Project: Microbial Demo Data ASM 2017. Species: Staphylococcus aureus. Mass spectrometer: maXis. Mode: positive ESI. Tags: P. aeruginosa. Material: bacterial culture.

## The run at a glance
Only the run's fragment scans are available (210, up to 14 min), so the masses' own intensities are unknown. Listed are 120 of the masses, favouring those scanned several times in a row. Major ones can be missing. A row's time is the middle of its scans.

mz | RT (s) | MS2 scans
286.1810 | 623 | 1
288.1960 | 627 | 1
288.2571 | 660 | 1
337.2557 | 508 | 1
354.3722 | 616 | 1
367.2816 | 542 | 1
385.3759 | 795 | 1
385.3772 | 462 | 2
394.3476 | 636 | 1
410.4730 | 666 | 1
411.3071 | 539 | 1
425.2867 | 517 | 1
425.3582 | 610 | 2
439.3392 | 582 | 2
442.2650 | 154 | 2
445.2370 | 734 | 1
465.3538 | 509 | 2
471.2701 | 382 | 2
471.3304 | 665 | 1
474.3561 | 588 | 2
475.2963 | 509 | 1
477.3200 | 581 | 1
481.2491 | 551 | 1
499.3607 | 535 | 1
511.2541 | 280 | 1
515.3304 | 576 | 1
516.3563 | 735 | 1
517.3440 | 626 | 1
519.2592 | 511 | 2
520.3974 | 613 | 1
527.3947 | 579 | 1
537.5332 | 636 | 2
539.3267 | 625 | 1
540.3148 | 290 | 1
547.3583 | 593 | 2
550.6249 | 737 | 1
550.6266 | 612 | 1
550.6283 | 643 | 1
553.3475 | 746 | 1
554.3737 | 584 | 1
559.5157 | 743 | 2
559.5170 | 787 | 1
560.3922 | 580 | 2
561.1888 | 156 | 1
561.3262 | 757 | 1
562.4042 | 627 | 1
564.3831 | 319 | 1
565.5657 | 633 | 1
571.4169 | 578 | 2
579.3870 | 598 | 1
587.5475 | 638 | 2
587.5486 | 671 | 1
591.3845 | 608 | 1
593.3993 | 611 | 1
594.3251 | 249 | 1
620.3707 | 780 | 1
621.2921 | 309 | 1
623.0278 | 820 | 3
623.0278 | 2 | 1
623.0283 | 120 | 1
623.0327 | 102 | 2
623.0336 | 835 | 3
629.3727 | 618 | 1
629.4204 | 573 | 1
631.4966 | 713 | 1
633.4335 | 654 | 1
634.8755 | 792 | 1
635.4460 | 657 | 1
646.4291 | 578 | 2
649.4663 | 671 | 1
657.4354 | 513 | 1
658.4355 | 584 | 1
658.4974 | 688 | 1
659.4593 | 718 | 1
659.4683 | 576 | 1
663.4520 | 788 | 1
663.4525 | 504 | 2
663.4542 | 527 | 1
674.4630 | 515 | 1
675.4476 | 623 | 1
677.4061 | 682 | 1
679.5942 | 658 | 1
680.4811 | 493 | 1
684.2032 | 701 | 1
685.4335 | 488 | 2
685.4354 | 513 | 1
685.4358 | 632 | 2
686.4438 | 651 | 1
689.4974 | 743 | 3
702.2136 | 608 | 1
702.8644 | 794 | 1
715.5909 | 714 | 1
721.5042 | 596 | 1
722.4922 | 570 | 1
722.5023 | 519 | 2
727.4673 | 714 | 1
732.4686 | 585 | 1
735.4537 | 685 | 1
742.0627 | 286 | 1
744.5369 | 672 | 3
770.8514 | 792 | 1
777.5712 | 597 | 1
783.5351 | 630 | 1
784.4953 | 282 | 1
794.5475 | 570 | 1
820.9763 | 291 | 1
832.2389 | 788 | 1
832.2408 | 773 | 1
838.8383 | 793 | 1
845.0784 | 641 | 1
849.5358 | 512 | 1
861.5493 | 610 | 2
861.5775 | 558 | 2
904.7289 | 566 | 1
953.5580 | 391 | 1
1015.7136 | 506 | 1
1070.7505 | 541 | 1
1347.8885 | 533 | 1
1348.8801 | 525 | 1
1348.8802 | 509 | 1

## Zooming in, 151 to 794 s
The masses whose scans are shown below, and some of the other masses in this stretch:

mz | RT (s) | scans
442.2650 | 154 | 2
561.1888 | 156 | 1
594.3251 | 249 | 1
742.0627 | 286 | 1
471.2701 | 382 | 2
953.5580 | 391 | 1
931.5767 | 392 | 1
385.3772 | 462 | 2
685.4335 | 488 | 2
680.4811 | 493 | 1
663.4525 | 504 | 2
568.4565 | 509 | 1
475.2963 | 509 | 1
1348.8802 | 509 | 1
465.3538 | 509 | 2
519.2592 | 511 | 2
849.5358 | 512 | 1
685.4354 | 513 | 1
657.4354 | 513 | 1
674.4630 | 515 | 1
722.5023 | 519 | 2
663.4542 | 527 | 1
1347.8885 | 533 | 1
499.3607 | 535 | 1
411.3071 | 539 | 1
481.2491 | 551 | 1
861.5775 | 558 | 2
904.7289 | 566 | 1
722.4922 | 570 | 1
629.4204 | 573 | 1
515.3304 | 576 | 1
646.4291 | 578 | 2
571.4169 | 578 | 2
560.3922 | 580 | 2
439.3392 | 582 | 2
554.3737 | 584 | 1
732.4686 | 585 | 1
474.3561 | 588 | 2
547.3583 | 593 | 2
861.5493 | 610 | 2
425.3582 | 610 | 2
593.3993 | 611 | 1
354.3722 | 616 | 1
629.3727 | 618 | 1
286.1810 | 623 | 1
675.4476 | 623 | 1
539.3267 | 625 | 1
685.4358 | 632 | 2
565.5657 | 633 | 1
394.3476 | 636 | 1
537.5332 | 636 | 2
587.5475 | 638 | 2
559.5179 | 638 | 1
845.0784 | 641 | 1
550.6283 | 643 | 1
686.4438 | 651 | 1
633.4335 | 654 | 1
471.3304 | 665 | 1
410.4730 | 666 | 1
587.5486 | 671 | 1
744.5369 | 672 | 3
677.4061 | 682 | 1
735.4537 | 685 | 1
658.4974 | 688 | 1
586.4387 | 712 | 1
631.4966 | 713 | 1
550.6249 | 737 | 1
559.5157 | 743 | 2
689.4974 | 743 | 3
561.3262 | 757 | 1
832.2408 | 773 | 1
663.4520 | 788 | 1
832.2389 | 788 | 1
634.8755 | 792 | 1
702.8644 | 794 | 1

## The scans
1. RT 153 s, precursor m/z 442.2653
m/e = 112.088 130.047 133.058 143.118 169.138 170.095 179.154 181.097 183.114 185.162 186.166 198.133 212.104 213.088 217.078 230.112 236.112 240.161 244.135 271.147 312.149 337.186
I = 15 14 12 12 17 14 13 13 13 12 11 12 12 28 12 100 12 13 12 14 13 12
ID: Ion formula probably C20H36N5O6+. The call may need more than this one scan.

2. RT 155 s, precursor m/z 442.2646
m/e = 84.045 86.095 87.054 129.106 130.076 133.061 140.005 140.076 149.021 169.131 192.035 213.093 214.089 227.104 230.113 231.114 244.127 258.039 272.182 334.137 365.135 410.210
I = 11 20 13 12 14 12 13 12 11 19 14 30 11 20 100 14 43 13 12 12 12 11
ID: Ion formula probably C20H36N5O6+. The call may need more than this one scan.

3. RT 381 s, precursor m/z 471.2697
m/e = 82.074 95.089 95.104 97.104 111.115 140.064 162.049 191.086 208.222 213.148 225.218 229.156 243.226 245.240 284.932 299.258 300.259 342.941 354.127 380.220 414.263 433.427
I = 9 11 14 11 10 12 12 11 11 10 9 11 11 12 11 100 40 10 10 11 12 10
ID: Probably LPG 15:0, C21H43O9P, as [M+H]+.
Peaks:
- 299.258 C18H35O3+
- 213.148 C12H21O3+
- 191.086 C15H11+

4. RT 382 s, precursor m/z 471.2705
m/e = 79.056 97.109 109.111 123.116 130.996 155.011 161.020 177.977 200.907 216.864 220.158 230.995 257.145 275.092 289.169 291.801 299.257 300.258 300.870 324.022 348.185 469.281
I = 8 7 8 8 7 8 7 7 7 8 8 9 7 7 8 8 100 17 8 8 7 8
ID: Probably LPG 15:0, C21H43O9P, as [M+H]+.
Peaks:
- 299.257 C18H35O3+
- 161.020 C2H10O6P+
- 155.011 C3H8O5P+
- 123.116 C9H15+

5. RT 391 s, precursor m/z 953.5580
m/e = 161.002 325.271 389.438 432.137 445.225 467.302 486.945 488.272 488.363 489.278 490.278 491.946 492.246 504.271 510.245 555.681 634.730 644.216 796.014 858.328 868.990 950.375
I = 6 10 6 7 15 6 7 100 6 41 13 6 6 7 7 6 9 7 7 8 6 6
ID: A weak lead: LPE 17:1, C22H44NO7P, [2M+Na]+. This ion alone may not settle the call.
Peaks:
- 325.271 C18H38NaO3+

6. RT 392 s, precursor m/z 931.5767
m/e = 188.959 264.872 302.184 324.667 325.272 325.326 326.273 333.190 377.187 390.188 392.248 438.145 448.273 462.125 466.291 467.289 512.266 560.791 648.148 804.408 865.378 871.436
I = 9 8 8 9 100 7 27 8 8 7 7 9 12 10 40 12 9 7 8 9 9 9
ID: Comes out with scan 5, and the two masses fit one molecule, C22H44NO7P, as [2M+Na]+ there and [2M+H]+ here. The ion is then C44H89N2O14P2+.

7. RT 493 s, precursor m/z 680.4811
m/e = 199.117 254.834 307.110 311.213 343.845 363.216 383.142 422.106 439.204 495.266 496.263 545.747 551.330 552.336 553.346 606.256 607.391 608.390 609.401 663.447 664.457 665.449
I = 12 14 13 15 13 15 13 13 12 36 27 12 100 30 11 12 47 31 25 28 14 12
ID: Ion formula probably C42H67NO4P+. This ion alone may not settle the call.
Peaks:
- 607.391 C38H56O4P+
- 553.346 C34H50O4P+
- 552.336 C34H49O4P+•
- 551.330 C34H48O4P+
- 496.263 C29H39NO4P+
- 495.266 C30H40O4P+
- 439.204 C26H32O4P+
- 383.142 C22H24O4P+
- 307.110 C16H20O4P+

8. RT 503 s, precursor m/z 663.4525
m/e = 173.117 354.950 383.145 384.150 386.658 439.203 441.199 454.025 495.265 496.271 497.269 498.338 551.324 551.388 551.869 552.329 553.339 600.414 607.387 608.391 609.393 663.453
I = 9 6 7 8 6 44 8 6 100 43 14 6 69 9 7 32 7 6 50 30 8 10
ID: Likely Tris(2,4-di-tert-butylphenyl)phosphate, CC(C)(C)c1ccc(OP(=O)(Oc2ccc(C(C)(C)C)cc2C(C)(C)C)Oc2ccc(C(C)(C)C)cc2C(C)(C)C)c(C(C)(C)C)c1 or a close isomer (C42H63O4P, [M+H]+).

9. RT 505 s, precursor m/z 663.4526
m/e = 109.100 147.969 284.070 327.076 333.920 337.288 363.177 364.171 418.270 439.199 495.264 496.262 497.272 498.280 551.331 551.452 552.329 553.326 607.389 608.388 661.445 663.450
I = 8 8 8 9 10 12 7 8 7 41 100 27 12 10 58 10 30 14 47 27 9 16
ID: Composition C42H64O4P+; not identified further.

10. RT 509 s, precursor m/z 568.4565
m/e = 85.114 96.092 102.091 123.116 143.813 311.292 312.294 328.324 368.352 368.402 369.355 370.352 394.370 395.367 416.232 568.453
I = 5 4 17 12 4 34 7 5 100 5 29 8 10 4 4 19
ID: Ion C33H62NO6+, likely [M+H]+ of C33H61NO6; structure open.
Possible structures for C33H61NO6 [M+H]+ (probability):
- CCCCCCCCCCCCCCCCCC(=O)OCCN1C(C)(C)CC(OC(=O)CCC(=O)O)CC1(C)C (in silico): 0.21
- other: 0.79
Peaks:
- 568.453 precursor
- 368.352 C23H46NO2+
- 123.116 C9H15+
- 102.091 C5H12NO+

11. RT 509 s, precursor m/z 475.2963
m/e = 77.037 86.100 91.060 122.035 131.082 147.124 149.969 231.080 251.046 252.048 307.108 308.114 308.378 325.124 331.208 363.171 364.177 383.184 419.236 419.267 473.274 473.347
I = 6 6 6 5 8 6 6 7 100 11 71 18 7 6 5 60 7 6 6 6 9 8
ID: Ion formula probably C28H44O4P+.

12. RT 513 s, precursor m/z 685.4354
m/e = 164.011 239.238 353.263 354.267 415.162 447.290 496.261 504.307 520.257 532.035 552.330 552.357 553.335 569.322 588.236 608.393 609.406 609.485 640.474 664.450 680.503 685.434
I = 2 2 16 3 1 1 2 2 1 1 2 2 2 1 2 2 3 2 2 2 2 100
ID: Ion formula probably C42H63NaO4P+. This ion alone may not settle the call.

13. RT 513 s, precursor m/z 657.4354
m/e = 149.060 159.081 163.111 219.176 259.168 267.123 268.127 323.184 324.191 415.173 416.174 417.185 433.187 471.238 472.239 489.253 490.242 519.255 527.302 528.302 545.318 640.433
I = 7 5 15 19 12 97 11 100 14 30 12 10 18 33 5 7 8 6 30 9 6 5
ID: Composition C39H61O8+; not identified further.

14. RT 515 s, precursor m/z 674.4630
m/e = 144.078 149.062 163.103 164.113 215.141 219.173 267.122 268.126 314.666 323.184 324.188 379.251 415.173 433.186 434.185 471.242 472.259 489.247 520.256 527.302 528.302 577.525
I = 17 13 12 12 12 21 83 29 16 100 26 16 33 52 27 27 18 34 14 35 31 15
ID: Ion formula probably C39H64NO8+.

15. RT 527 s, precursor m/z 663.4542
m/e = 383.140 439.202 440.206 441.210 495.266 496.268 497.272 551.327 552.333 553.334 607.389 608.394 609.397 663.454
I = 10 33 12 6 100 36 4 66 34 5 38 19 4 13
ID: Likely Tris(2,4-di-tert-butylphenyl)phosphate, CC(C)(C)c1ccc(OP(=O)(Oc2ccc(C(C)(C)C)cc2C(C)(C)C)Oc2ccc(C(C)(C)C)cc2C(C)(C)C)c(C(C)(C)C)c1 (C42H63O4P, [M+H]+). Likely class: Organic phosphoric acids and derivatives.
Possible structures for C42H63O4P [M+H]+ (probability):
- Tris(2,4-di-tert-butylphenyl)phosphate, CC(C)(C)c1ccc(OP(=O)(Oc2ccc(C(C)(C)C)cc2C(C)(C)C)Oc2ccc(C(C)(C)C)cc2C(C)(C)C)c(C(C)(C)C)c1: 0.83
- other: 0.17
Peaks:
- 663.454 precursor
- 551.327 C34H48O4P+
- 495.266 C30H40O4P+
- 383.140 C22H24O4P+

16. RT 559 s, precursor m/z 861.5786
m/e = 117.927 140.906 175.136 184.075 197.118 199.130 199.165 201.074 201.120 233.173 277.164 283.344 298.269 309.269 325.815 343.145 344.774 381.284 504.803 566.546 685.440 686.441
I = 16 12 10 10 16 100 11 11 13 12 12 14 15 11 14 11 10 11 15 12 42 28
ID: Ion formula probably C48H82N2O9P+. Some main peaks are unassigned, so the spectrum may be mixed.

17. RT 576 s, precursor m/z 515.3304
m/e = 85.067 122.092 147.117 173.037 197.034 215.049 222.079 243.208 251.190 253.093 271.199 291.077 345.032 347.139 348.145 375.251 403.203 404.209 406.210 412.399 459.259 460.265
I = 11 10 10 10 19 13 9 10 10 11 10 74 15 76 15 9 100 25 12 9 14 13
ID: Ion C31H48O4P+, likely [M+H]+ of C31H47O4P; structure open.

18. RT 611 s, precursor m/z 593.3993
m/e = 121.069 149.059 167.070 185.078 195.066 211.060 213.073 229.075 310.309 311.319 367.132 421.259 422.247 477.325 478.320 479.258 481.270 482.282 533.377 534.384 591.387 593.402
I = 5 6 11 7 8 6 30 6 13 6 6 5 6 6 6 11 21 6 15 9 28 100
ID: Tentatively tris(2-ethylhexyl) 2-acetyloxypropane-1,2,3-tricarboxylate, CCCCC(CC)COC(=O)CC(CC(=O)OCC(CC)CCCC)(OC(C)=O)C(=O)OCC(CC)CCCC (C32H58O8, [M+Na]+).

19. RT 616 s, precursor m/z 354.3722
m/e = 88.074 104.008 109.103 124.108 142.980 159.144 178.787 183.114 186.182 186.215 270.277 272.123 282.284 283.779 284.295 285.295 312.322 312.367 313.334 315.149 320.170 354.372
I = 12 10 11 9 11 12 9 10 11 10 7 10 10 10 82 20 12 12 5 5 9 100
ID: Ion C23H48NO+, likely [M+H]+ of C23H47NO; structure open.

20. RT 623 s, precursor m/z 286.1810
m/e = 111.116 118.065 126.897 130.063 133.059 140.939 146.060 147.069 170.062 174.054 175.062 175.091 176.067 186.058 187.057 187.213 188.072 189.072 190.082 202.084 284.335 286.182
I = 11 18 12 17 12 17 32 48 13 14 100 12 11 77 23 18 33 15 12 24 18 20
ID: Ion formula probably C18H24NO2+. Some main peaks are unassigned, so the spectrum may be mixed.

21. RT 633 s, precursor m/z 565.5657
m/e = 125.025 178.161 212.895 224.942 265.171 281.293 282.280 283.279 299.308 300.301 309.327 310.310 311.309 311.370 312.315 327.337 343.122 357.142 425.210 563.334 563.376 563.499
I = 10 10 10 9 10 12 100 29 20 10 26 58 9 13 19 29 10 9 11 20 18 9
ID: Ion formula probably C36H73N2O2+.
Possible structures for C36H72N2O2 [M+H]+ (probability):
- N-[2-(hexadecanoylamino)ethyl]octadecanamide, CCCCCCCCCCCCCCCCCC(=O)NCCNC(=O)CCCCCCCCCCCCCCC: 0.25
- N-[4-(hexadecanoylamino)butyl]hexadecanamide, CCCCCCCCCCCCCCCC(=O)NCCCCNC(=O)CCCCCCCCCCCCCCC: 0.07
- other: 0.68
Peaks:
- 327.337 C20H43N2O+
- 310.310 C20H40NO+
- 309.327 C20H41N2+
- 282.280 C18H36NO+

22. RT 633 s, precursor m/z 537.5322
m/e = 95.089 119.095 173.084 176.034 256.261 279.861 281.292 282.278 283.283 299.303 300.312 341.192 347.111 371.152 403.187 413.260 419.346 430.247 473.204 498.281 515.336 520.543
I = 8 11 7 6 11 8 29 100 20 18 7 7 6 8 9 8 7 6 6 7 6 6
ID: Composition C34H69N2O2+; not identified further. This scan alone may not settle the call.

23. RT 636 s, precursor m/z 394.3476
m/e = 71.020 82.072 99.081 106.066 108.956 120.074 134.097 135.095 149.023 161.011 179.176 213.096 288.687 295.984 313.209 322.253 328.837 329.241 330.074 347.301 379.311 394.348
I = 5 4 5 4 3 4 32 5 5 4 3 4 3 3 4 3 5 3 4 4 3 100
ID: Ion formula probably C28H44N+.

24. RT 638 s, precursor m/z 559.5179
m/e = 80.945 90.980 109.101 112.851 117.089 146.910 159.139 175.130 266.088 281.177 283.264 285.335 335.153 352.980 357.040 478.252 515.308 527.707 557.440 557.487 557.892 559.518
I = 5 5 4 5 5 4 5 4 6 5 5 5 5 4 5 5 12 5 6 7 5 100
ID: Composition C34H68N2NaO2+; not identified further. This ion alone may not settle the call.

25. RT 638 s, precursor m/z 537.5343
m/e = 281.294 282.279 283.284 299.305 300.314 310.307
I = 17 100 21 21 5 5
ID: Tentatively N-[2-(hexadecanoylamino)ethyl]hexadecanamide, CCCCCCCCCCCCCCCC(=O)NCCNC(=O)CCCCCCCCCCCCCCC or a related isomer (C34H68N2O2, [M+H]+). Likely class: Fatty Acyls.
Peaks:
- 299.305 C18H39N2O+
- 282.279 C18H36NO+
- 281.294 C18H37N2+

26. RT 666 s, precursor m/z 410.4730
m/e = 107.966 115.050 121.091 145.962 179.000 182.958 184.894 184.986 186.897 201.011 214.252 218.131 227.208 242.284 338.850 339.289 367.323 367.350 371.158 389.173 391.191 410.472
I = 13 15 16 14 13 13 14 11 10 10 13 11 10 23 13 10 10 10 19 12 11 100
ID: Ion formula probably C28H60N+. Some main peaks are unassigned, so the spectrum may be mixed.

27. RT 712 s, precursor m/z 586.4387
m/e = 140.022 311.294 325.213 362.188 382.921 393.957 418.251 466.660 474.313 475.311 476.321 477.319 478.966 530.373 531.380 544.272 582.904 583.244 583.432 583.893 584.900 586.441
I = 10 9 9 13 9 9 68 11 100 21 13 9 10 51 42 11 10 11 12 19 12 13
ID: Ion formula probably C36H61NO3P+. This scan alone may not settle the call.

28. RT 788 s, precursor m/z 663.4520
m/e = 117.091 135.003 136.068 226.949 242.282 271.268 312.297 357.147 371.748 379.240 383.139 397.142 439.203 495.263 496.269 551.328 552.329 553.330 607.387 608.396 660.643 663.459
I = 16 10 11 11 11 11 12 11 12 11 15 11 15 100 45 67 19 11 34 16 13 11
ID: Composition C42H64O4P+; not identified further.

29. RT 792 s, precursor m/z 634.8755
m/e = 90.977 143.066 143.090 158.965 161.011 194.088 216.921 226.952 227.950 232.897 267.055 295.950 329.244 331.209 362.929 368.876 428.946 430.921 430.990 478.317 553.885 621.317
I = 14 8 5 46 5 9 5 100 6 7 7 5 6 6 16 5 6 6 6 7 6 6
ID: Likely salt cluster ion.

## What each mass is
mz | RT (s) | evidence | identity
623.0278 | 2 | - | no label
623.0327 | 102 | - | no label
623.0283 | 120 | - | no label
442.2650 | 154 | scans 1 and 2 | tentatively C20H36N5O6+
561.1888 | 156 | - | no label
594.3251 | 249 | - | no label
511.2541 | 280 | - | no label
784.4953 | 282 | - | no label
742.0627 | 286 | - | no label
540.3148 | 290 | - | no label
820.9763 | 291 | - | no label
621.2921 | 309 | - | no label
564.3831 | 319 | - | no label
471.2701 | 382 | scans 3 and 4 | likely LPG 15:0, C21H43O9P [M+H]+
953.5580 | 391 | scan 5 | tentatively LPE 17:1, C22H44NO7P [2M+Na]+
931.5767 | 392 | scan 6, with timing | probably [2M+H]+ of the molecule that gives 953.5580 (tentatively LPE 17:1)
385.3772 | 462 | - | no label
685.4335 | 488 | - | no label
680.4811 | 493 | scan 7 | tentatively C42H67NO4P+
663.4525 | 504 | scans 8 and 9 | likely Tris(2,4-di-tert-butylphenyl)phosphate or an isomer, C42H63O4P [M+H]+, usually a lab contaminant
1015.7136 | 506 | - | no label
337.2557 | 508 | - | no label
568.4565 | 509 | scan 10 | probably C33H61NO6 [M+H]+
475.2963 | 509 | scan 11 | tentatively C28H44O4P+
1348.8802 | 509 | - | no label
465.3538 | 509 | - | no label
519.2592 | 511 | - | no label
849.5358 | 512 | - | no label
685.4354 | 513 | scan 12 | tentatively C42H63NaO4P+
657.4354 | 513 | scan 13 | probably C39H61O8+
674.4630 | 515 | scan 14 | tentatively C39H64NO8+
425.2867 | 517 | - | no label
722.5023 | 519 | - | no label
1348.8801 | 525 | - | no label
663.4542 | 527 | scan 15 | likely Tris(2,4-di-tert-butylphenyl)phosphate, C42H63O4P [M+H]+, usually a lab contaminant
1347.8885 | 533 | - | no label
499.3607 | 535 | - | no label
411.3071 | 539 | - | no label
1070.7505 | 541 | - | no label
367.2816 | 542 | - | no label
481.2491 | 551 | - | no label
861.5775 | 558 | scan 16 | tentatively C48H82N2O9P+ (the spectrum may be mixed)
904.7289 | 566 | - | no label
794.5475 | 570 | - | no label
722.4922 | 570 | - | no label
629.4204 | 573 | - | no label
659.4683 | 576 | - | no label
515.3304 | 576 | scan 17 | probably C31H47O4P [M+H]+
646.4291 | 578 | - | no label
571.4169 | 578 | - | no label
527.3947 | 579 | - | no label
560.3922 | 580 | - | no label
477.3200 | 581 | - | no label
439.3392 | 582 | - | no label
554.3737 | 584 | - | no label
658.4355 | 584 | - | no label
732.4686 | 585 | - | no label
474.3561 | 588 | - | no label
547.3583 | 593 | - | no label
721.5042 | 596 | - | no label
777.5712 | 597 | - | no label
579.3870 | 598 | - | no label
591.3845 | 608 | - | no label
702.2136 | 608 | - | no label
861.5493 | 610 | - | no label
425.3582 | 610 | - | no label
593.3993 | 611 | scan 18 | tentatively tris(2-ethylhexyl) 2-acetyloxypropane-1,2,3-tricarboxylate, C32H58O8 [M+Na]+, usually a lab contaminant
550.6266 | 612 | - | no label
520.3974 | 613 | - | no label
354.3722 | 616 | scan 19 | probably C23H47NO [M+H]+
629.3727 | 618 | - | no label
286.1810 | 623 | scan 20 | tentatively C18H24NO2+ (the spectrum may be mixed)
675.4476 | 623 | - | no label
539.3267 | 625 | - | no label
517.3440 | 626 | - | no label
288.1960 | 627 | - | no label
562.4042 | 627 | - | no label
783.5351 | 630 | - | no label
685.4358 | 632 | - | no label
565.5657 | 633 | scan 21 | tentatively C36H73N2O2+
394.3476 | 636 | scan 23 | tentatively C28H44N+
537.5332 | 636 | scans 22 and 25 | tentatively N-[2-(hexadecanoylamino)ethyl]hexadecanamide or an isomer, C34H68N2O2 [M+H]+, usually a lab contaminant
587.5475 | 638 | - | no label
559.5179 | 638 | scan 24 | probably C34H68N2NaO2+
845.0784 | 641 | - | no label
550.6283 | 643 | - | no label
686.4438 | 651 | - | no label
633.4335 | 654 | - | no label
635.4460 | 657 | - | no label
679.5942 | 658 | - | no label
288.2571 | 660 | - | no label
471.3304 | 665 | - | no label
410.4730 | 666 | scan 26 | tentatively C28H60N+ (the spectrum may be mixed)
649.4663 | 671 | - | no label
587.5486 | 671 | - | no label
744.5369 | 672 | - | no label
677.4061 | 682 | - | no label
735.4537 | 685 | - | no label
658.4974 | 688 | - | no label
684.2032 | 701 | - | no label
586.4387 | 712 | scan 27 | tentatively C36H61NO3P+
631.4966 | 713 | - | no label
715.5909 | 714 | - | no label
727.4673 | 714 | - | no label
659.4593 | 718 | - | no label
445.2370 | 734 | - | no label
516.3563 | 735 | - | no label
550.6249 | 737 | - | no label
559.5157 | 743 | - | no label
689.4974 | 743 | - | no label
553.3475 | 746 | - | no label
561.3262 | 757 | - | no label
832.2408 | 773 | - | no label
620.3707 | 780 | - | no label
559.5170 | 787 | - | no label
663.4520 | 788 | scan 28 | probably C42H64O4P+
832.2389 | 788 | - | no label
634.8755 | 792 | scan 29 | probably a salt cluster ion
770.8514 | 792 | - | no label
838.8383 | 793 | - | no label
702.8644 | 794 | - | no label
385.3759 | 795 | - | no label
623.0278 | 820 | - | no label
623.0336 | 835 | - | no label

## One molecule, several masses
- At 391 s, 2 masses probably come from one molecule, tentatively LPE 17:1 (C22H44NO7P): 953.5580 [2M+Na]+ and 931.5767 [2M+H]+.